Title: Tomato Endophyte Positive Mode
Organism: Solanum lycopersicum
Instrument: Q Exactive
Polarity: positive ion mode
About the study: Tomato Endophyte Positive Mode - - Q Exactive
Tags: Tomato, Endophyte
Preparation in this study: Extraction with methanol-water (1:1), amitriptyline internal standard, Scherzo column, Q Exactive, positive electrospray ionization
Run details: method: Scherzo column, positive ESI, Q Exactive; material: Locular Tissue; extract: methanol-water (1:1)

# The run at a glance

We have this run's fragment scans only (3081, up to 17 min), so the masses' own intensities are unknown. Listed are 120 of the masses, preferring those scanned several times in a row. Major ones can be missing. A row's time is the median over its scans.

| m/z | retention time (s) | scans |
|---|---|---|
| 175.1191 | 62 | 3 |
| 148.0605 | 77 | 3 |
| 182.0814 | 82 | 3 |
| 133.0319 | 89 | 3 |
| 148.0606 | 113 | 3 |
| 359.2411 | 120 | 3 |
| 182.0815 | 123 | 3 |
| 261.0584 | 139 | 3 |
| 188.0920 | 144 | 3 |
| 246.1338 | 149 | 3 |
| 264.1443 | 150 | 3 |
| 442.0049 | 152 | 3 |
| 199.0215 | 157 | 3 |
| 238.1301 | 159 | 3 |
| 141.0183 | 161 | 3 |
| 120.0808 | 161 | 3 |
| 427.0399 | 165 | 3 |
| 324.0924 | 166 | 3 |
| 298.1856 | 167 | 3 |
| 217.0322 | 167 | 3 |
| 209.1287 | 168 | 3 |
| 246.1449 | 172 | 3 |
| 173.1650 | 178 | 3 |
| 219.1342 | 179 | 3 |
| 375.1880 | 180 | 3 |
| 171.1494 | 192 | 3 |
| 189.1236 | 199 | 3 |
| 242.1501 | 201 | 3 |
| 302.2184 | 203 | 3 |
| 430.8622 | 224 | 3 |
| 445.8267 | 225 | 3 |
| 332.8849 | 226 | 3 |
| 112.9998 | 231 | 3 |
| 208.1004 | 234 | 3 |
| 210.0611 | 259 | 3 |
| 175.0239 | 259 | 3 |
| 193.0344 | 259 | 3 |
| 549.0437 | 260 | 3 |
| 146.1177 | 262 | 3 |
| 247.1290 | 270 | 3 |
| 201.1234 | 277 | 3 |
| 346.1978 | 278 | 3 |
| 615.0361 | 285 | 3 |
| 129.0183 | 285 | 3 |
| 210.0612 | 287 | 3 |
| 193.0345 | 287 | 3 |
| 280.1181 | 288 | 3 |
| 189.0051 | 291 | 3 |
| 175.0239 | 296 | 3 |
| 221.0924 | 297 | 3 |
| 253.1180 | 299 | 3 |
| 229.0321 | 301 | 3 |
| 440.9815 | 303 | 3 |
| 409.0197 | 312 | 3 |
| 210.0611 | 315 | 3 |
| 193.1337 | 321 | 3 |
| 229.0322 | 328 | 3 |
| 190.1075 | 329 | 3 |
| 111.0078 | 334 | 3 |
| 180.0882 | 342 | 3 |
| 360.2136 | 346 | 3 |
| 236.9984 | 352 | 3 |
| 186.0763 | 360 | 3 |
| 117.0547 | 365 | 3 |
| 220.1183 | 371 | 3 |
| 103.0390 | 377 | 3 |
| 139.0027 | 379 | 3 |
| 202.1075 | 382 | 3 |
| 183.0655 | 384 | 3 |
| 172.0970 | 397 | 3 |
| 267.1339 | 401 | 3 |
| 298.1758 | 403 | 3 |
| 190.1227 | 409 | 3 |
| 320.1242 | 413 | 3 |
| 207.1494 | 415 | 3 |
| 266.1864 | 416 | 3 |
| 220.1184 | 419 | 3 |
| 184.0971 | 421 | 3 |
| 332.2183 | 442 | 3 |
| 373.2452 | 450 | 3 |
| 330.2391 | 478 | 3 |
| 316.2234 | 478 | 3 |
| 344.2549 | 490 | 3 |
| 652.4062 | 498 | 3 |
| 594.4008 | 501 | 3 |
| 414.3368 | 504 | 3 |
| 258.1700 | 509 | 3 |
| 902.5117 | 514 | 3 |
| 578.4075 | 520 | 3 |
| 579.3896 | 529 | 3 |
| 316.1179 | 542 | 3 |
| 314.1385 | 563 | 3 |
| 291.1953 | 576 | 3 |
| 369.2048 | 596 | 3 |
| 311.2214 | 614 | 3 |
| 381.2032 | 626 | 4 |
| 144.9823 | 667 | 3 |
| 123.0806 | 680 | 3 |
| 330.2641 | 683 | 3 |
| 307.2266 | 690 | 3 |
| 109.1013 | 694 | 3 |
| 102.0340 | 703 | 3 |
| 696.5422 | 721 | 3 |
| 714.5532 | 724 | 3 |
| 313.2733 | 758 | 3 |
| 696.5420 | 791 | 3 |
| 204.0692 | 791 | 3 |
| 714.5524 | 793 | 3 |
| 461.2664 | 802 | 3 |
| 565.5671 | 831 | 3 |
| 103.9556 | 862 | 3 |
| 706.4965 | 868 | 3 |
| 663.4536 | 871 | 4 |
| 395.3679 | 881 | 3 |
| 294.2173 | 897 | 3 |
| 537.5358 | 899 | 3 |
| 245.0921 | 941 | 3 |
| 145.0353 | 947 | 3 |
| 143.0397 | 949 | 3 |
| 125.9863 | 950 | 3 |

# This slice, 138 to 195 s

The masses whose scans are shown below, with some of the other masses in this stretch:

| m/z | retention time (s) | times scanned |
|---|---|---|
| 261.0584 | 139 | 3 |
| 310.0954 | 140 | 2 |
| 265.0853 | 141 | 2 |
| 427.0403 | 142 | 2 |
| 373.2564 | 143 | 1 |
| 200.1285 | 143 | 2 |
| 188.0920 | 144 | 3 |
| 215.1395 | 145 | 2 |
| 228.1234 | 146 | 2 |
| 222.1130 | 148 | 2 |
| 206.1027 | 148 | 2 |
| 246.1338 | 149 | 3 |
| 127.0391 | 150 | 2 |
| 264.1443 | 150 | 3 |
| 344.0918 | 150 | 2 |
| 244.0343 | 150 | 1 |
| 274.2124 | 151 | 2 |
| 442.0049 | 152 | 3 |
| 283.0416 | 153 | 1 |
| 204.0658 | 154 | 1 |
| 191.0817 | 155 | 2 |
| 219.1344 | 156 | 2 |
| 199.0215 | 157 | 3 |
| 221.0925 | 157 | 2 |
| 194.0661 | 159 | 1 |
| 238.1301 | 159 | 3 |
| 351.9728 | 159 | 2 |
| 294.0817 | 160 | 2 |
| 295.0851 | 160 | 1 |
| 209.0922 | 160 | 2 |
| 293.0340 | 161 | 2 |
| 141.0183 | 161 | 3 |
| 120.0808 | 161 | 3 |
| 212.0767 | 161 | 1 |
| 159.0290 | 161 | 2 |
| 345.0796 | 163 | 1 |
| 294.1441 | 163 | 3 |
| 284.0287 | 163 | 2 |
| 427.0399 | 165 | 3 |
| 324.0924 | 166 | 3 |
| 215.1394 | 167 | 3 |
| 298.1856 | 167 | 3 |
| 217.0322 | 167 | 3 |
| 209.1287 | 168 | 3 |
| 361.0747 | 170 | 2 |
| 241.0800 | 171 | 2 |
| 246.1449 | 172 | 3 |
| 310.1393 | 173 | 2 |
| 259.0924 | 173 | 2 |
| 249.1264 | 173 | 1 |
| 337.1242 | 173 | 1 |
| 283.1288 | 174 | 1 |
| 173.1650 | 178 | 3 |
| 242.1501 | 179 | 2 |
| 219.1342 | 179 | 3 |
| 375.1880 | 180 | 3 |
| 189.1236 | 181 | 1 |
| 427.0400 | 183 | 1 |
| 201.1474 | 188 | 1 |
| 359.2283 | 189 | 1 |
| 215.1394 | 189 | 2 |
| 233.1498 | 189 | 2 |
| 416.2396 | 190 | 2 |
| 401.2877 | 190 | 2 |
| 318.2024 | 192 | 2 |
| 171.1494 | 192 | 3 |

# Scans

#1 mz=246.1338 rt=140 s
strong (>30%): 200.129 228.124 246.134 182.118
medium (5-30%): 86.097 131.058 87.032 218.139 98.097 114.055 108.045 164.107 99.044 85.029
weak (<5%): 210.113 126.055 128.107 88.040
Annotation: Ion formula C11H20NO5+; adduct and structure open. Class: Carboxylic acids and derivatives.
Annotated peaks: 85.029 C4H5O2+; 86.097 C5H12N+; 88.040 C3H6NO2+; 98.097 C6H12N+; 99.044 C5H7O2+; 108.045 C6H6NO+; 114.055 C5H8NO2+; 126.055 C6H8NO2+; 128.107 C7H14NO+; 164.107 C10H14NO+; 182.118 C10H16NO2+; 200.129 C10H18NO3+; 210.113 C11H16NO3+; 218.139 C10H20NO4+; 228.124 C11H18NO4+; 246.134 C11H20NO5+ (precursor)

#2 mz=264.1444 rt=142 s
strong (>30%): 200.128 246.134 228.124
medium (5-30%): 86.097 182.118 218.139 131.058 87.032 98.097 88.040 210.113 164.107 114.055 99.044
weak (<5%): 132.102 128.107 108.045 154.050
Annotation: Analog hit: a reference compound | CC(C)CC(NC(C=O)C(O)C(O)C(O)CO)C(=O)O | [M+H]+ | delta -30.0106 | -CH2O. Likely C11H21NO6, observed as [M+H]+. The formula is firmer than the structure.
Annotated peaks: 86.097 C5H12N+; 88.040 C3H6NO2+; 98.097 C6H12N+; 99.044 C5H7O2+; 114.055 C5H8NO2+; 128.107 C7H14NO+; 132.102 C6H14NO2+; 164.107 C10H14NO+; 182.118 C10H16NO2+; 200.128 C10H18NO3+; 210.113 C11H16NO3+; 218.139 C10H20NO4+; 228.124 C11H18NO4+; 246.134 C11H20NO5+

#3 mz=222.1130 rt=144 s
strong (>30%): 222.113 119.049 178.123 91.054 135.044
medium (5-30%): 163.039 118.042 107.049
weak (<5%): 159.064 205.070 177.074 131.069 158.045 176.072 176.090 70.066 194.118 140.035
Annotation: Ion formula C12H16NO3+; adduct and structure open.
Annotated peaks: 91.054 C7H7+; 107.049 C7H7O+; 118.042 C8H6O+•; 119.049 C8H7O+; 135.044 C8H7O2+; 163.039 C9H7O3+; 178.123 C11H16NO+; 222.113 C12H16NO3+ (precursor)

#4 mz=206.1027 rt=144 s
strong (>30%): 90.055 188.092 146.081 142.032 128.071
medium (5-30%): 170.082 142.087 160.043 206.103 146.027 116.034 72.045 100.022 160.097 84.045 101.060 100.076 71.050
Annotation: C8H16NO5+; most likely C8H15NO5 as [M+H]+. No structure assigned.
Annotated peaks: 71.050 C4H7O+; 72.045 C3H6NO+; 84.045 C4H6NO+; 90.055 C3H8NO2+; 100.076 C5H10NO+; 101.060 C5H9O2+; 116.034 C4H6NO3+; 128.071 C6H10NO2+; 142.087 C7H12NO2+; 146.081 C6H12NO3+; 160.097 C7H14NO3+; 170.082 C8H12NO3+; 188.092 C8H14NO4+; 206.103 C8H16NO5+ (precursor)
Candidates for C8H15NO5 [M+H]+, with the chance of each: 0.23 3-[(2,3-dihydroxy-3-methylbutanoyl)amino]propanoic acid, CC(C)(O)C(O)C(=O)NCCC(=O)O; 0.77 other

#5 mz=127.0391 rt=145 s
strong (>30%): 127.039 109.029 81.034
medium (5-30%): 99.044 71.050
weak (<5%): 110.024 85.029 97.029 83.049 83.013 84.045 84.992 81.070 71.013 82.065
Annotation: Ion formula C6H7O3+; adduct and structure open.
Annotated peaks: 71.050 C4H7O+; 81.034 C5H5O+; 85.029 C4H5O2+; 97.029 C5H5O2+; 99.044 C5H7O2+; 109.029 C6H5O2+; 127.039 C6H7O3+ (precursor)

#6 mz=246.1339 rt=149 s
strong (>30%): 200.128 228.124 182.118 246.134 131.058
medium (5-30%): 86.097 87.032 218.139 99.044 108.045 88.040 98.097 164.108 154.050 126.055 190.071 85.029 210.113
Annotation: Appears at about the same time as scan 2, and the two masses fit one molecule, C11H21NO6, as [M+H]+ there and [M+H-H2O]+ here. So this ion is probably C11H20NO5+.
Annotated peaks: 85.029 C4H5O2+; 86.097 C5H12N+; 88.040 C3H6NO2+; 98.097 C6H12N+; 99.044 C5H7O2+; 108.045 C6H6NO+; 126.055 C6H8NO2+; 164.108 C10H14NO+; 182.118 C10H16NO2+; 190.071 C7H12NO5+; 200.128 C10H18NO3+; 210.113 C11H16NO3+; 218.139 C10H20NO4+; 228.124 C11H18NO4+; 246.134 C11H20NO5+ (precursor)

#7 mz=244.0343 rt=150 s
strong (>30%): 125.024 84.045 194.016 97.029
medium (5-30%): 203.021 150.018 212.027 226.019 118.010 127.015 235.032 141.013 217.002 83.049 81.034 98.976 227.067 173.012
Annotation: Small ions: 125.024 C6H5O3+, 97.029 C5H5O2+, 81.034 C5H5O+.

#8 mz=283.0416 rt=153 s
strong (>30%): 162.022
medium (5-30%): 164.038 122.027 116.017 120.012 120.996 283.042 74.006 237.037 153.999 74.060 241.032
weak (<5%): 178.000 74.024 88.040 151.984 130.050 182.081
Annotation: Likely n-monoacetylcystine, CC(=O)NC(CSSCC(N)C(=O)O)C(=O)O (C8H14N2O5S2, [M+H]+). Class: Carboxylic acids and derivatives.
Annotated peaks: 74.006 C2H4NS+; 74.024 C2H4NO2+; 74.060 C3H8NO+; 88.040 C3H6NO2+; 116.017 C4H6NOS+; 120.012 C3H6NO2S+; 120.996 C3H5O3S+; 122.027 C3H8NO2S+; 153.999 C3H8NO2S2+; 162.022 C5H8NO3S+ (*SCC(NC(C)=O)C(=O)O); 164.038 C5H10NO3S+ (*SCC(NC(C)=O)C(=O)O); 178.000 C5H8NO2S2+; 237.037 C7H13N2O3S2+; 241.032 C6H13N2O4S2+; 283.042 C8H15N2O5S2+ (precursor)
Candidates for C8H14N2O5S2 [M+H]+, with the chance of each: 0.74 n-monoacetylcystine, CC(=O)NC(CSSCC(N)C(=O)O)C(=O)O; 0.26 other

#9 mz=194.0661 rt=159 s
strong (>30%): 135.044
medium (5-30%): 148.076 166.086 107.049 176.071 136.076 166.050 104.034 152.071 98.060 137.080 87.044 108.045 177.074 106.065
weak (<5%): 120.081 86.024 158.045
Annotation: Ion formula probably C6H12NO6+. This ion alone may not settle the call.

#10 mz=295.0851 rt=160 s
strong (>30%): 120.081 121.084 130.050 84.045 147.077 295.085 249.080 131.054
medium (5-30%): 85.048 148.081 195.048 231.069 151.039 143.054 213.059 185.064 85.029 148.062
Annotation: Losses from the precursor: CH2O2 to 249.080, CH2O2 + H2O to 231.069. Small ions: 130.050 C5H8NO3+, 120.081 C8H10N+, 85.029 C4H5O2+, 84.045 C4H6NO+.

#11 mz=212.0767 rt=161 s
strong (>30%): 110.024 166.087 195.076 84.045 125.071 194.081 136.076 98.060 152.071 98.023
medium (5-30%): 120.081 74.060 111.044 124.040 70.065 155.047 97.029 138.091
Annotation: Ion formula C6H14NO7+; adduct and structure open. This ion alone may not settle the call.

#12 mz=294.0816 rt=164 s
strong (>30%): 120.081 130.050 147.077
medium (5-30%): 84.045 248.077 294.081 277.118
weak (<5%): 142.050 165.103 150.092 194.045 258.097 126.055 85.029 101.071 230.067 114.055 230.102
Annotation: Small ions: 147.077 C5H11N2O3+, 130.050 C5H8NO3+, 84.045 C4H6NO+.

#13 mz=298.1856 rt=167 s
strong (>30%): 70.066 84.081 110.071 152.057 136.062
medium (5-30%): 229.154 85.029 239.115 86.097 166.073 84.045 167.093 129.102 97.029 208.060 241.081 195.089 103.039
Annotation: Small ions: 136.062 C5H6N5+, 129.102 C6H13N2O+, 97.029 C5H5O2+, 86.097 C5H12N+, 85.029 C4H5O2+, 84.081 C5H10N+, 84.045 C4H6NO+, 70.066 C4H8N+.

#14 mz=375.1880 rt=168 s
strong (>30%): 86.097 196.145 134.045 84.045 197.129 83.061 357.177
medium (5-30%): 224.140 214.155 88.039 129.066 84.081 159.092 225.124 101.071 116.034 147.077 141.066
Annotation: Tentatively Leu-Asp-Gln, CC(C)CC(N)C(=O)NC(CC(=O)O)C(=O)NC(CCC(N)=O)C(=O)O or a related isomer (C15H26N4O7, [M+H]+).
Annotated peaks: 83.061 C4H7N2+; 84.045 C4H6NO+; 84.081 C5H10N+; 86.097 C5H12N+; 88.039 C3H6NO2+; 101.071 C4H9N2O+; 116.034 C4H6NO3+; 129.066 C5H9N2O2+; 134.045 C4H8NO4+; 141.066 C6H9N2O2+; 147.077 C5H11N2O3+; 159.092 C10H11N2+; 196.145 C10H18N3O+; 197.129 C10H17N2O2+; 214.155 C10H20N3O2+; 224.140 C11H18N3O2+; 225.124 C11H17N2O3+; 357.177 C15H25N4O6+

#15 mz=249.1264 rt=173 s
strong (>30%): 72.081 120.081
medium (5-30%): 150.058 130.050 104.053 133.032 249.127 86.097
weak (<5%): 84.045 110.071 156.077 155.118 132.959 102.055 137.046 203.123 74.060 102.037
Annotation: Tentatively CSCCC(NC(=O)C(N)C(C)C)C(=O)O or a related isomer (C10H20N2O3S, [M+H]+). Class: Carboxylic acids and derivatives.
Annotated peaks: 72.081 C4H10N+; 86.097 C5H12N+; 104.053 C4H10NS+; 120.081 C8H10N+; 130.050 C5H8NO3+; 133.032 C5H9O2S+; 150.058 C5H12NO2S+; 249.127 C10H21N2O3S+ (precursor)

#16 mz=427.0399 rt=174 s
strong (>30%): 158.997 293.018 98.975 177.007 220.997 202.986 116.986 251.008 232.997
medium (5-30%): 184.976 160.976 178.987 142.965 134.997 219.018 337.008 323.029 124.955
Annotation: Losses from the precursor: C6H8O6 to 251.008. Candidate ion formulas, none certain: C10H21O14P2+ 0.66; C11H15N4O12S+ 0.11. Top candidate: [M+H]+ of C10H20O14P2. Assuming C10H21O14P2+: fragment formulas: 337.008 C7H15O11P2+, 323.029 C7H17O10P2+, 293.018 C6H15O9P2+, 251.008 C4H13O8P2+, 232.997 C4H11O7P2+, 220.997 C3H11O7P2+, 219.018 C4H13O6P2+, 202.986 C3H9O6P2+, 184.976 C3H7O5P2+, 178.987 CH9O6P2+, 177.007 C2H11O5P2+, 160.976 CH7O5P2+, 158.997 C2H9O4P2+, 142.965 CH5O4P2+, 124.955 CH3O3P2+, 116.986 H7O3P2+.

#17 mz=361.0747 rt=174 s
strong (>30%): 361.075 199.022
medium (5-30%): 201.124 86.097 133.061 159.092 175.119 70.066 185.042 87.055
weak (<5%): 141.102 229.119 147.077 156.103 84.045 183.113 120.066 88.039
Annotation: Losses from the precursor: C6H10O5 to 199.022, C6H8O6 to 185.042. Small ions: 159.092 C10H11N2+, 156.103 C8H14NO2+, 147.077 C5H11N2O3+, 141.102 C7H13N2O+, 120.066 C4H10NO3+, 88.039 C3H6NO2+, 87.055 C3H7N2O+, 86.097 C5H12N+, 84.045 C4H6NO+, 70.066 C4H8N+.

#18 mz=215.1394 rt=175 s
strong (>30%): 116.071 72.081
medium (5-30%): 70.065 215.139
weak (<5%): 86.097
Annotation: Likely Valylproline, CC(C)C(N)C(=O)N1CCCC1C(=O)O or a close isomer (C10H18N2O3, [M+H]+). Class: Carboxylic acids and derivatives.
Annotated peaks: 70.065 C4H8N+; 72.081 C4H10N+; 116.071 C5H10NO2+; 215.139 C10H19N2O3+ (precursor)

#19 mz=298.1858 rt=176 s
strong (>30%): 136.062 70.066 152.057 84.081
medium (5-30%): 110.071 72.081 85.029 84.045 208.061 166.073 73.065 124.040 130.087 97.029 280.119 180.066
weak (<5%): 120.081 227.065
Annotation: Ion formula probably C12H28NO7+. The call may need more than this one scan.

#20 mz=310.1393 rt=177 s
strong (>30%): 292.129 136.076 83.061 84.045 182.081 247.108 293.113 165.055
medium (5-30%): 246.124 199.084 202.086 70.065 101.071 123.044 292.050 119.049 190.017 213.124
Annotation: Likely Gln-Tyr, NC(=O)CCC(N)C(=O)NC(Cc1ccc(O)cc1)C(=O)O or a close isomer (C14H19N3O5, [M+H]+). Class: Carboxylic acids and derivatives.
Annotated peaks: 70.065 C4H8N+; 83.061 C4H7N2+; 84.045 C4H6NO+; 101.071 C4H9N2O+; 119.049 C8H7O+; 123.044 C7H7O2+; 136.076 C8H10NO+; 165.055 C9H9O3+; 182.081 C9H12NO3+; 199.084 C9H13NO4+•; 202.086 C12H12NO2+; 213.124 C10H17N2O3+; 246.124 C13H16N3O2+; 247.108 C13H15N2O3+; 292.129 C14H18N3O4+; 293.113 C14H17N2O5+

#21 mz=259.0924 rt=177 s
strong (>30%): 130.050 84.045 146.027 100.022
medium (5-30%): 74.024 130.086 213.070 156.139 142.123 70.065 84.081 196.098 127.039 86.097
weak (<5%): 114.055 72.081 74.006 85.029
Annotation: Ion formula C10H15N2O6+; adduct and structure open. A better scan would help confirm this.
Annotated peaks: 70.065 C4H8N+; 72.081 C4H10N+; 74.024 C2H4NO2+; 84.045 C4H6NO+; 84.081 C5H10N+; 85.029 C4H5O2+; 86.097 C5H12N+; 114.055 C5H8NO2+; 127.039 C6H7O3+; 130.050 C5H8NO3+; 130.086 C6H12NO2+

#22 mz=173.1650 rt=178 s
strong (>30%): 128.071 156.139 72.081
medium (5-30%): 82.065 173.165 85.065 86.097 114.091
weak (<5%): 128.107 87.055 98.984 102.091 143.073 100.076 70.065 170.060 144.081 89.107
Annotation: C9H21N2O+; most likely C9H20N2O as [M+H]+. No structure assigned.
Annotated peaks: 72.081 C4H10N+; 82.065 C5H8N+; 85.065 C5H9O+; 86.097 C5H12N+; 87.055 C3H7N2O+; 114.091 C6H12NO+; 128.107 C7H14NO+; 156.139 C9H18NO+; 173.165 C9H21N2O+ (precursor)

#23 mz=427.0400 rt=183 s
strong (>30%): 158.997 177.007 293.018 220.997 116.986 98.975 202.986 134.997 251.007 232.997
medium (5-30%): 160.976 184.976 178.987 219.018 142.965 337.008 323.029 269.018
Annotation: Losses from the precursor: C6H8O6 to 251.007.

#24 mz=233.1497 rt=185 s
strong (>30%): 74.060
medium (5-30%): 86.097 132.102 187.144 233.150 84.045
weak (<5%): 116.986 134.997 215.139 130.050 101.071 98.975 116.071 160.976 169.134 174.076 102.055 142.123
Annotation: C10H21N2O4+; most likely C10H20N2O4 as [M+H]+. No structure assigned. Class: Carboxylic acids and derivatives.
Annotated peaks: 74.060 C3H8NO+; 84.045 C4H6NO+; 86.097 C5H12N+; 101.071 C4H9N2O+; 130.050 C5H8NO3+; 132.102 C6H14NO2+; 187.144 C9H19N2O2+; 215.139 C10H19N2O3+; 233.150 C10H21N2O4+ (precursor)

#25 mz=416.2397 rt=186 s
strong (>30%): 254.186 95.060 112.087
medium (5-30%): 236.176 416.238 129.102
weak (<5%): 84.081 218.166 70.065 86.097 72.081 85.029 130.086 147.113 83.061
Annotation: C19H34N3O7+; most likely C19H33N3O7 as [M+H]+. No structure assigned.
Annotated peaks: 84.081 C5H10N+; 95.060 C5H7N2+; 112.087 C5H10N3+; 129.102 C6H13N2O+; 236.176 C13H22N3O+; 254.186 C13H24N3O2+; 416.238 C19H34N3O7+ (precursor)

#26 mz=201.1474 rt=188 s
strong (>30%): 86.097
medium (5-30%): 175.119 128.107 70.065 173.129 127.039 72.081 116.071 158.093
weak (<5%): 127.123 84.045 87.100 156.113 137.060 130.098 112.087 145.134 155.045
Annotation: Small ions: 173.129 C8H17N2O2+, 158.093 C6H12N3O2+, 128.107 C7H14NO+.

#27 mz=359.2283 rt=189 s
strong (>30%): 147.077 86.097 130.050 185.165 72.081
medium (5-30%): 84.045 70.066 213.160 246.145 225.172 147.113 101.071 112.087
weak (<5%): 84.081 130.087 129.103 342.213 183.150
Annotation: Tentatively Leu-Val-Gln, CC(C)CC(N)C(=O)NC(C(=O)NC(CCC(N)=O)C(=O)O)C(C)C or a related isomer (C16H30N4O5, [M+H]+).
Annotated peaks: 70.066 C4H8N+; 72.081 C4H10N+; 84.045 C4H6NO+; 84.081 C5H10N+; 86.097 C5H12N+; 101.071 C4H9N2O+; 112.087 C5H10N3+; 130.050 C5H8NO3+; 130.087 C6H12NO2+; 147.077 C5H11N2O3+; 147.113 C6H15N2O2+; 185.165 C10H21N2O+; 213.160 C11H21N2O2+; 225.172 C11H21N4O+; 246.145 C10H20N3O4+

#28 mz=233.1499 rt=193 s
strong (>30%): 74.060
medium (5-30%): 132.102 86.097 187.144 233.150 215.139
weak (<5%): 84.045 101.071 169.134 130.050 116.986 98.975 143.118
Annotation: C10H21N2O4+; most likely C10H20N2O4 as [M+H]+. No structure assigned. Class: Carboxylic acids and derivatives.
Annotated peaks: 74.060 C3H8NO+; 84.045 C4H6NO+; 86.097 C5H12N+; 132.102 C6H14NO2+; 187.144 C9H19N2O2+; 215.139 C10H19N2O3+; 233.150 C10H21N2O4+ (precursor)

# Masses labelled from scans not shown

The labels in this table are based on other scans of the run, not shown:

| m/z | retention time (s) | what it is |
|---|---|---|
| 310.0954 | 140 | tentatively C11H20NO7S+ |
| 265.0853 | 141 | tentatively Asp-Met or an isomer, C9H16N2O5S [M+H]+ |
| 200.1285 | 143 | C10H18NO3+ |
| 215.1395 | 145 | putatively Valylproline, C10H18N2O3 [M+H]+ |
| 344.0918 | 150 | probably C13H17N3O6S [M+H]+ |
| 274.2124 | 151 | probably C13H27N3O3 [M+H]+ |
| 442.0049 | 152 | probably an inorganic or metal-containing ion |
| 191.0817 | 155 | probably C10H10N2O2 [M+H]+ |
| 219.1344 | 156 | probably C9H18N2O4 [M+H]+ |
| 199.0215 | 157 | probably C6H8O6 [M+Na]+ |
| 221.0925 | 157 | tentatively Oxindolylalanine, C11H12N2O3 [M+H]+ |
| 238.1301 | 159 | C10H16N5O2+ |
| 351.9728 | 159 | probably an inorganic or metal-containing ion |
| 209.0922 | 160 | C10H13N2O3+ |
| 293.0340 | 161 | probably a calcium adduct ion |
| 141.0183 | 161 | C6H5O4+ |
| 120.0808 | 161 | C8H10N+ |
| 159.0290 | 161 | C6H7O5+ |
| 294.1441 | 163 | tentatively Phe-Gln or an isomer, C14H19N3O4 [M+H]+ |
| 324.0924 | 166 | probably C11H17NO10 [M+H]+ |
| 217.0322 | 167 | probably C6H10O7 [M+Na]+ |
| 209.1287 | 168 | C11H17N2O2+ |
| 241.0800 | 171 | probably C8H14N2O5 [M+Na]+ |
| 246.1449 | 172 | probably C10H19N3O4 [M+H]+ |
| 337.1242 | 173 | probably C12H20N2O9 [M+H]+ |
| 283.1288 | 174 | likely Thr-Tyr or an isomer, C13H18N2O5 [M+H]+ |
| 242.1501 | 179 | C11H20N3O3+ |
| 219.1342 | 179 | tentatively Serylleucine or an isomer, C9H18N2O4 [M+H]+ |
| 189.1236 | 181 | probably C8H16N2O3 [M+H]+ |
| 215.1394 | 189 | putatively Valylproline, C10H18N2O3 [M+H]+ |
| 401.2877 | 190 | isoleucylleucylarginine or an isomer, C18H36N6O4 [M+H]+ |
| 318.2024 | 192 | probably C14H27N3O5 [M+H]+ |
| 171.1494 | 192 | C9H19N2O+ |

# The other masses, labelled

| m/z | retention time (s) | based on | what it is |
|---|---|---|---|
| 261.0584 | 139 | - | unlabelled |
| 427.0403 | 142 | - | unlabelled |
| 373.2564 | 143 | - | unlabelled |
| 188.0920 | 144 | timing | probably [M+H-H2O]+ of the molecule that gives 206.1027 (C8H15NO5) |
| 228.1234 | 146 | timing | probably [M+H-2H2O]+ of the molecule that gives 264.1443 (C11H21NO6) |
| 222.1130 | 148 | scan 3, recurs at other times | C12H16NO3+ (perhaps background, or a peak's tail) |
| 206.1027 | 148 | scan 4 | probably C8H15NO5 [M+H]+ |
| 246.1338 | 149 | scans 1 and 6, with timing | probably [M+H-H2O]+ of the molecule that gives 264.1443 (C11H21NO6) |
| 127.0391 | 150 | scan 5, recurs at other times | C6H7O3+ (perhaps background, or a peak's tail) |
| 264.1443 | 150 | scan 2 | probably C11H21NO6 [M+H]+ |
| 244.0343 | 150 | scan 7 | unlabelled |
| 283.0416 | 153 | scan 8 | likely n-monoacetylcystine, C8H14N2O5S2 [M+H]+ |
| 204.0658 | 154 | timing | probably [M+H-NH3]+ of the molecule that gives 221.0925 (tentatively Oxindolylalanine) |
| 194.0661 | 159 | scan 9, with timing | probably [M+NH4]+ of the molecule that gives 199.0215 (C6H8O6) |
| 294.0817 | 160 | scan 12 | unlabelled |
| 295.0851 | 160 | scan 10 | unlabelled |
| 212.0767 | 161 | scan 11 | probably C6H14NO7+ |
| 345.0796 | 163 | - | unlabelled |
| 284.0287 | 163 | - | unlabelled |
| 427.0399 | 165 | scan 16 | unlabelled |
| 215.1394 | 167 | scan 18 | likely Valylproline or an isomer, C10H18N2O3 [M+H]+ |
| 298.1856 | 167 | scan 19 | tentatively C12H28NO7+ |
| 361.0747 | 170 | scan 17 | unlabelled |
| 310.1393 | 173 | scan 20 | likely Gln-Tyr or an isomer, C14H19N3O5 [M+H]+ |
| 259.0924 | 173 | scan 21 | probably C10H15N2O6+ |
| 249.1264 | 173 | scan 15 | tentatively CSCCC(NC(=O)C(N)C(C)C)C(=O)O or an isomer, C10H20N2O3S [M+H]+ |
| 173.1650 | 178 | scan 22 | probably C9H20N2O [M+H]+ |
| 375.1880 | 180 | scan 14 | tentatively Leu-Asp-Gln or an isomer, C15H26N4O7 [M+H]+ |
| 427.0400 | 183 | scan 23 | unlabelled |
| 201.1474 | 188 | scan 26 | unlabelled |
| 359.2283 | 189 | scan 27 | tentatively Leu-Val-Gln or an isomer, C16H30N4O5 [M+H]+ |
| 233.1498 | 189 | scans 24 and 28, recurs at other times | probably C10H20N2O4 [M+H]+ (perhaps background, or a peak's tail) |
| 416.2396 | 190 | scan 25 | probably C19H33N3O7 [M+H]+ |

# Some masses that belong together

- At 148 s, 2 masses probably come from one molecule, C8H15NO5: 206.1027 [M+H]+ and 188.0920 [M+H-H2O]+.
- At 150 s, 3 masses probably come from one molecule, C11H21NO6: 264.1443 [M+H]+, 246.1338 [M+H-H2O]+ and 228.1234 [M+H-2H2O]+.
- At 157 s, 2 masses probably come from one molecule, C6H8O6: 199.0215 [M+Na]+ and 194.0661 [M+NH4]+.
- At 157 s, 2 masses probably come from one molecule, tentatively Oxindolylalanine (C11H12N2O3): 221.0925 [M+H]+ and 204.0658 [M+H-NH3]+.